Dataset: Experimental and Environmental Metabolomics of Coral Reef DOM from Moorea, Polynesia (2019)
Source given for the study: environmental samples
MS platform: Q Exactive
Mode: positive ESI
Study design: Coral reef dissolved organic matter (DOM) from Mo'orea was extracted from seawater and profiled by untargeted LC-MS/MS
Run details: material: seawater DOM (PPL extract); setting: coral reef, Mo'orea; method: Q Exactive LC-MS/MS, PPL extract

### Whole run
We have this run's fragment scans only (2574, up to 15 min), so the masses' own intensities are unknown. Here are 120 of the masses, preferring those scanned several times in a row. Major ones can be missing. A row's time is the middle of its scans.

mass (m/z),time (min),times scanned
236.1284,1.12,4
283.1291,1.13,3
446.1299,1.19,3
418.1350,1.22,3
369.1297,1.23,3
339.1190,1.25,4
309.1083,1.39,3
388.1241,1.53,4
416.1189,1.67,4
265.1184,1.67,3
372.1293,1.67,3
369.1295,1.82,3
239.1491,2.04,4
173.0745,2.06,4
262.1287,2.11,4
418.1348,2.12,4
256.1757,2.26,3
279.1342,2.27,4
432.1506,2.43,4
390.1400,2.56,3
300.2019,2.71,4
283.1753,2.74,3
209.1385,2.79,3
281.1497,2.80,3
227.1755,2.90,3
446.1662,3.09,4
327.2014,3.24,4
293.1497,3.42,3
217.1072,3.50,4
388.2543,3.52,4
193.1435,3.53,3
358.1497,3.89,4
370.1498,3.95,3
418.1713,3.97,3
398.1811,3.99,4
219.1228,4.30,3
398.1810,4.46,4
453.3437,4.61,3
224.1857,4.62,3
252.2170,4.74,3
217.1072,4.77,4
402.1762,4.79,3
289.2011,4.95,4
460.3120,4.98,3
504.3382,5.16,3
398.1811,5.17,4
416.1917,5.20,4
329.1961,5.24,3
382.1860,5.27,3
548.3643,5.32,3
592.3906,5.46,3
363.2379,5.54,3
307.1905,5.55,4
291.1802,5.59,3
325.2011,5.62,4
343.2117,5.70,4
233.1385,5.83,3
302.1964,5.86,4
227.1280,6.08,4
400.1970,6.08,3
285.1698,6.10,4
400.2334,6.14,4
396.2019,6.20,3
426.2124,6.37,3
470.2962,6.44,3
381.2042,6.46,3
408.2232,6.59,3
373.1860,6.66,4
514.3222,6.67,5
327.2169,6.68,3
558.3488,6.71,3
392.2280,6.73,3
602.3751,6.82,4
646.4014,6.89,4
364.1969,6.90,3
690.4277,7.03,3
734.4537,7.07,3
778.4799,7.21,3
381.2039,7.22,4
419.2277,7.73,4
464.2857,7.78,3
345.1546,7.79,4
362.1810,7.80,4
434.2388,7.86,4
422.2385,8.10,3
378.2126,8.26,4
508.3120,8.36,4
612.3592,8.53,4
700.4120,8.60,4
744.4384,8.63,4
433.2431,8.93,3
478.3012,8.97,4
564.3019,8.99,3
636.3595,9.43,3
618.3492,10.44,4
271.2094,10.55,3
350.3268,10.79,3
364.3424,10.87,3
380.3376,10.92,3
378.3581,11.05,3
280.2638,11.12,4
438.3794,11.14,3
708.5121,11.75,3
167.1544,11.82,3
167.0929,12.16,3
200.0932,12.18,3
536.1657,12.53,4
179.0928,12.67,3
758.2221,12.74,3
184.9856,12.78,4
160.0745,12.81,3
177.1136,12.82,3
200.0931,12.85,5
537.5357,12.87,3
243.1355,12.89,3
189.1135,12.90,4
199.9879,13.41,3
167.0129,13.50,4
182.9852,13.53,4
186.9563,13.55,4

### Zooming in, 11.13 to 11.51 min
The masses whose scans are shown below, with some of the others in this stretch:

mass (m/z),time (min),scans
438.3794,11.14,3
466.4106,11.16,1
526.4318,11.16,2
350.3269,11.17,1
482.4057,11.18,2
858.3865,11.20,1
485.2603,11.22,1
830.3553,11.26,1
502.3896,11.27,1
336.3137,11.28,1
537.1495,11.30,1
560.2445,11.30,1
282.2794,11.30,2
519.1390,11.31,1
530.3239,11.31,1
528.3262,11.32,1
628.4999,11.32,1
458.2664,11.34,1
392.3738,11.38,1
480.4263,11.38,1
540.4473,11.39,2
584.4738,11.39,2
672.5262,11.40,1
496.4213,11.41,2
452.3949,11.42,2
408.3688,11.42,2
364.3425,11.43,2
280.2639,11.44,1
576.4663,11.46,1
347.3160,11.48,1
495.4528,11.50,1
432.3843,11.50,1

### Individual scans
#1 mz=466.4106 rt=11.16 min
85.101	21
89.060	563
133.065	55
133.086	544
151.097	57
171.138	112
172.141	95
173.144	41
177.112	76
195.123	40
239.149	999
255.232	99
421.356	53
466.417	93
C25H56NO6+; most likely C25H52O6 as [M+NH4]+. No structure assigned. Estimated probability 0.88.
Ranked candidates for C25H52O6 [M+NH4]+: CCCCCCCCCCCCCCCOCCOCCOCCOCCOCCO 22%; CCCCCCCCCCCCCC(C)OCCOCCOCCOCCOCCO (in silico) 4%; something else 74%
Peaks: 133.065 C9H9O+; 151.097 C6H15O4+; 171.138 C10H19O2+; 195.123 C8H19O5+; 239.149 C10H23O6+; 255.232 C16H31O2+

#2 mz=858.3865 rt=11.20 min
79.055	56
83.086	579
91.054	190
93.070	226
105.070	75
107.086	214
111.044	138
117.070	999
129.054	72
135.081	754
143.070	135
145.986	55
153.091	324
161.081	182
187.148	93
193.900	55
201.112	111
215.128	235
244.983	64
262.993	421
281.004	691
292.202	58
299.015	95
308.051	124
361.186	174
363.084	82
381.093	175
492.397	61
By mass alone: 161.081 C7H13O4+, 143.070 C7H11O3+, 135.081 C9H11O+, 129.054 C6H9O3+, 117.070 C9H9+, 111.044 C6H7O2+, 107.086 C8H11+, 105.070 C8H9+, 93.070 C7H9+, 91.054 C7H7+, 83.086 C6H11+, 79.055 C6H7+. Often a marker: 91.054 (benzyl or tropylium); isomers are possible.

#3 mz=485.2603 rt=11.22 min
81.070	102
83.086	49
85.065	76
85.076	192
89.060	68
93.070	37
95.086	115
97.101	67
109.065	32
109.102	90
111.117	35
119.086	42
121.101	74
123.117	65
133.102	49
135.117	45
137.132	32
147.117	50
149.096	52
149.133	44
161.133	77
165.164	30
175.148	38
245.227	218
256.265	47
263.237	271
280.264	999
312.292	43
By mass alone: 161.133 C12H17+, 149.096 C10H13O+, 123.117 C9H15+, 121.101 C9H13+, 109.102 C8H13+, 97.101 C7H13+, 95.086 C7H11+, 89.060 C4H9O2+, 85.076 C4H9N2+, 85.065 C5H9O+, 81.070 C6H9+. Candidate ion formulas, none certain: C22H37N4O8+, score 0.12.

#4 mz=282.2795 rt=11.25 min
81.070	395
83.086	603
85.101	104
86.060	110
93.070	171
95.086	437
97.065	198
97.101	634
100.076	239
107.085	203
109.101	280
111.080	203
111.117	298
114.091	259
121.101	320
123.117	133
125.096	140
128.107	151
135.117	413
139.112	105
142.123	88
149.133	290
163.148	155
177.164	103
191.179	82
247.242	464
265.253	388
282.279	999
A weak lead: FA 18:1 amide, C18H35NO, [M+H]+. Estimated probability 0.64.
Peaks: 81.070 C6H9+; 83.086 C6H11+; 85.101 C6H13+; 86.060 C4H8NO+; 93.070 C7H9+; 95.086 C7H11+; 97.065 C6H9O+; 97.101 C7H13+; 100.076 C5H10NO+; 107.085 C8H11+; 109.101 C8H13+; 111.080 C7H11O+; 111.117 C8H15+; 114.091 C6H12NO+; 121.101 C9H13+; 123.117 C9H15+; 125.096 C8H13O+; 128.107 C7H14NO+; 135.117 C10H15+; 139.112 C9H15O+; 142.123 C8H16NO+; 149.133 C11H17+; 247.242 C18H31+ (loss of H2O + NH3); 265.253 C18H33O+ (loss of NH3); 282.279 precursor

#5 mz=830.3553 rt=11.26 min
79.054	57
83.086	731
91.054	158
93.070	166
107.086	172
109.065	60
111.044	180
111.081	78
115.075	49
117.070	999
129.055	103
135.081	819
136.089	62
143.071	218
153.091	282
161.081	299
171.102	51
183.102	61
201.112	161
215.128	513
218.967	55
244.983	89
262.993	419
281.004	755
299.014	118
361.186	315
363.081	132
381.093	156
By mass alone: 171.102 C9H15O3+, 161.081 C7H13O4+, 153.091 C9H13O2+, 143.071 C7H11O3+, 135.081 C9H11O+, 129.055 C6H9O3+, 117.070 C9H9+, 111.081 C7H11O+, 111.044 C6H7O2+, 109.065 C7H9O+, 107.086 C8H11+, 93.070 C7H9+, 91.054 C7H7+, 83.086 C6H11+, 79.054 C6H7+. Often a marker: 91.054 (benzyl or tropylium); isomers are possible.

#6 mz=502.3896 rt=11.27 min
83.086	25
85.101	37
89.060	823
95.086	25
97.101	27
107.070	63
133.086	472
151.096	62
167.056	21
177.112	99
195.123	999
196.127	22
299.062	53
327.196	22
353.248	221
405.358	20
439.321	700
C31H52NO4+; most likely C31H48O4 as [M+NH4]+. No structure assigned. A better scan would help confirm this. Estimated probability 0.75.
Peaks: 107.070 C4H11O3+; 151.096 C6H15O4+; 439.321 C29H43O3+

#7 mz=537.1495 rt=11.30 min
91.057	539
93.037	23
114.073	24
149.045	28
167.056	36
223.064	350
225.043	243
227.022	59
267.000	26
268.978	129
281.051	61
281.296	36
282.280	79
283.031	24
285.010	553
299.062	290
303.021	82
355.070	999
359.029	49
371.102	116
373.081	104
Likely siloxane background ion. Estimated probability 0.95.

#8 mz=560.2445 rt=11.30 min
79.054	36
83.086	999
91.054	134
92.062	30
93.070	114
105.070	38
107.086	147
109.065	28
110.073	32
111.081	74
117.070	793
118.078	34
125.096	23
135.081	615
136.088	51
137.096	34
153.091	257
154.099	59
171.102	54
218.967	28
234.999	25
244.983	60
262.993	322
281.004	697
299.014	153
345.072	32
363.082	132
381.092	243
By mass alone: 171.102 C9H15O3+, 153.091 C9H13O2+, 135.081 C9H11O+, 117.070 C9H9+, 111.081 C7H11O+, 107.086 C8H11+, 93.070 C7H9+, 91.054 C7H7+, 83.086 C6H11+.

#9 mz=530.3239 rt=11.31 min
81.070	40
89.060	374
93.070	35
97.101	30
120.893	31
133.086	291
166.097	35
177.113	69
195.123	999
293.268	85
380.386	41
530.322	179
By mass alone: 133.086 C6H13O3+, 89.060 C4H9O2+. Often a marker: 133.086 (polyethylene glycol unit), 89.060 (polyethylene glycol unit); isomers are possible.

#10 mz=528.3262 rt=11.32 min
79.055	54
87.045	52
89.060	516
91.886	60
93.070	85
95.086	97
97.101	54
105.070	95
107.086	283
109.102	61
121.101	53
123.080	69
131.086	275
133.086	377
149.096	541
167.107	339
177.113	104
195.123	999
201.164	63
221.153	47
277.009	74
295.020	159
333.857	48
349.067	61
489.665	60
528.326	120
By mass alone: 167.107 C10H15O2+, 149.096 C10H13O+, 133.086 C6H13O3+, 131.086 C10H11+, 123.080 C8H11O+, 121.101 C9H13+, 109.102 C8H13+, 107.086 C8H11+, 105.070 C8H9+, 97.101 C7H13+, 95.086 C7H11+, 93.070 C7H9+, 89.060 C4H9O2+, 87.045 C4H7O2+, 79.055 C6H7+. Often a marker: 133.086 (polyethylene glycol unit), 89.060 (polyethylene glycol unit); isomers are possible.

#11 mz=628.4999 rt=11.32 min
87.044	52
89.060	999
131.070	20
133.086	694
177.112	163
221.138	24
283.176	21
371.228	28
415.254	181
[M+NH4]+ of C32H66O10; a weak lead is CCCCCCCCCCCCCCOCCOCCOCCOCCOCCOCCOCCOCCOCCO or something close to it. Estimated probability 0.66.
Peaks: 87.044 C4H7O2+; 89.060 C4H9O2+; 133.086 C6H13O3+; 177.112 C8H17O4+; 415.254 C18H39O10+

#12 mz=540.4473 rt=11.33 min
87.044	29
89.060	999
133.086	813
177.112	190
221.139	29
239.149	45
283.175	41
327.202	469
[M+NH4]+ of C28H58O8; a weak lead is CCCCCCCCCCCCCCOCCOCCOCCOCCOCCOCCOCCO or something close to it. Estimated probability 0.61.
Peaks: 239.149 C10H23O6+; 283.175 C12H27O7+; 327.202 C14H31O8+

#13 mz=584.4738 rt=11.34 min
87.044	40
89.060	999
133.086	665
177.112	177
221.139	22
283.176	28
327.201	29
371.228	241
[M+NH4]+ of C30H62O9; a weak lead is CCCCCCCCCCCCCCOCCOCCOCCOCCOCCOCCOCCOCCO or something close to it. Estimated probability 0.60. Likely class: Organooxygen compounds.
Peaks: 89.060 C4H9O2+; 133.086 C6H13O3+; 177.112 C8H17O4+; 371.228 C16H35O9+

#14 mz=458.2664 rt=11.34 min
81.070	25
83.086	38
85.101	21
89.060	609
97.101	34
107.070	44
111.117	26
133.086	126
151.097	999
By mass alone: 151.097 C6H15O4+, 133.086 C6H13O3+, 89.060 C4H9O2+. Often a marker: 89.060 (polyethylene glycol unit); isomers are possible. Candidate ion formulas, none certain: C23H41NO6P+, score 0.65; C25H36N3O5+, score 0.08. Top candidate: [M+H]+ of C23H40NO6P.

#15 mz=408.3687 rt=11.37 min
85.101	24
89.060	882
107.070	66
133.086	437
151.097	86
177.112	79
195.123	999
[M+NH4]+ of C22H46O5; a weak lead is 2-[2-[2-(2-tetradecoxyethoxy)ethoxy]ethoxy]ethanol, CCCCCCCCCCCCCCOCCOCCOCCOCCO or something close to it. Estimated probability 0.65.
Peaks: 107.070 C4H11O3+; 151.097 C6H15O4+; 195.123 C8H19O5+

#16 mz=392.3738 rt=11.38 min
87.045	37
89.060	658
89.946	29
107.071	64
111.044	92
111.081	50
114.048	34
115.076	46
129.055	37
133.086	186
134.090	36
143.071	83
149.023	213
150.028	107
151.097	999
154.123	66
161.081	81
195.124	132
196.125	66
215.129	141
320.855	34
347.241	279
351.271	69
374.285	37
C22H50NO4+; most likely C22H46O4 as [M+NH4]+. No structure assigned. Estimated probability 0.77.
Ranked candidates for C22H46O4 [M+NH4]+: 2-[2-(2-hexadecoxyethoxy)ethoxy]ethanol, CCCCCCCCCCCCCCCCOCCOCCOCCO 46%; something else 54%
Peaks: 107.071 C4H11O3+; 111.081 C7H11O+; 115.076 C6H11O2+; 151.097 C6H15O4+; 154.123 C9H16NO+

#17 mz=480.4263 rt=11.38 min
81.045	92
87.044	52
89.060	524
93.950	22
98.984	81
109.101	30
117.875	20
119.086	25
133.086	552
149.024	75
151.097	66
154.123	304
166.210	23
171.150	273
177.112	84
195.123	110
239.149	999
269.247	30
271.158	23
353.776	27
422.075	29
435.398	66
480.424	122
Best ion formula, uncertain: C26H58NO6+. Estimated probability 0.68.
Peaks: 87.044 C4H7O2+; 151.097 C6H15O4+; 154.123 C9H16NO+; 195.123 C8H19O5+; 239.149 C10H23O6+; 480.424 precursor

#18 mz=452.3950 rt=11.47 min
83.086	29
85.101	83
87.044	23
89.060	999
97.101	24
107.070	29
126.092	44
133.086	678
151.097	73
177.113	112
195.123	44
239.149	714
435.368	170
Likely CCCCCCCCCCCCCCOCCOCCOCCOCCOCCO or a close isomer (C24H50O6, [M+NH4]+). Estimated probability 0.74.
Peaks: 85.101 C6H13+; 151.097 C6H15O4+; 195.123 C8H19O5+; 239.149 C10H23O6+; 435.368 C24H51O6+ (loss of NH3)

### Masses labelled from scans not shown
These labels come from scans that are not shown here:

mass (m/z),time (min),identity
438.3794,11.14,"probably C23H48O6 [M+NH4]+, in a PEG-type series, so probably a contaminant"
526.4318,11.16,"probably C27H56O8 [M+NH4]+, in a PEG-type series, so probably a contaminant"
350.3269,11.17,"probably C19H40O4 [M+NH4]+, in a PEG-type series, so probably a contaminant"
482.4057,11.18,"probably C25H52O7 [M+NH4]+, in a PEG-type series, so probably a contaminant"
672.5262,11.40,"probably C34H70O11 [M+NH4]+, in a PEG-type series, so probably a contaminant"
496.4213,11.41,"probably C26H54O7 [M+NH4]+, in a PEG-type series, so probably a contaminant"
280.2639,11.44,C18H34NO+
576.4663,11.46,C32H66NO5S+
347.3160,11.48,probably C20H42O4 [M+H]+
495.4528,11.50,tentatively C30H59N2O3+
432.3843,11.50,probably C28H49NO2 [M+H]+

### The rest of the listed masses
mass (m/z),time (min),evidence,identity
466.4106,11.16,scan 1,probably C25H52O6 [M+NH4]+
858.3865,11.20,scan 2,not assigned
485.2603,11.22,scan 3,not assigned
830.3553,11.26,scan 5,not assigned
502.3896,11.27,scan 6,probably C31H48O4 [M+NH4]+
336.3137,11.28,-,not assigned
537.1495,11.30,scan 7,probably a siloxane background ion
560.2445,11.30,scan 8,not assigned
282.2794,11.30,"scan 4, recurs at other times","tentatively FA 18:1 amide, C18H35NO [M+H]+, usually a lab contaminant (perhaps background, or a peak's tail)"
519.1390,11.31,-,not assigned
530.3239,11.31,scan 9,not assigned
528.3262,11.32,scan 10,not assigned
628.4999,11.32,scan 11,"tentatively CCCCCCCCCCCCCCOCCOCCOCCOCCOCCOCCOCCOCCOCCO or an isomer, C32H66O10 [M+NH4]+, usually a lab contaminant"
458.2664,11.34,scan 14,not assigned
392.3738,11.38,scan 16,probably C22H46O4 [M+NH4]+
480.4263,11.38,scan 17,tentatively C26H58NO6+
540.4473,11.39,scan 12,"tentatively CCCCCCCCCCCCCCOCCOCCOCCOCCOCCOCCOCCO or an isomer, C28H58O8 [M+NH4]+, usually a lab contaminant"
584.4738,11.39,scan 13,"tentatively CCCCCCCCCCCCCCOCCOCCOCCOCCOCCOCCOCCOCCO or an isomer, C30H62O9 [M+NH4]+, usually a lab contaminant"
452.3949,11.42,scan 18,"likely CCCCCCCCCCCCCCOCCOCCOCCOCCOCCO or an isomer, C24H50O6 [M+NH4]+, usually a lab contaminant"
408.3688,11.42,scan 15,"tentatively 2-[2-[2-(2-tetradecoxyethoxy)ethoxy]ethoxy]ethanol or an isomer, C22H46O5 [M+NH4]+, usually a lab contaminant"
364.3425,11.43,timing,probably [M+NH4]+ of the molecule that gives 347.3160 (C20H42O4)

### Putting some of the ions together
- At 11.48 min, 2 masses probably come from one molecule, C20H42O4: 347.3160 [M+H]+ and 364.3425 [M+NH4]+.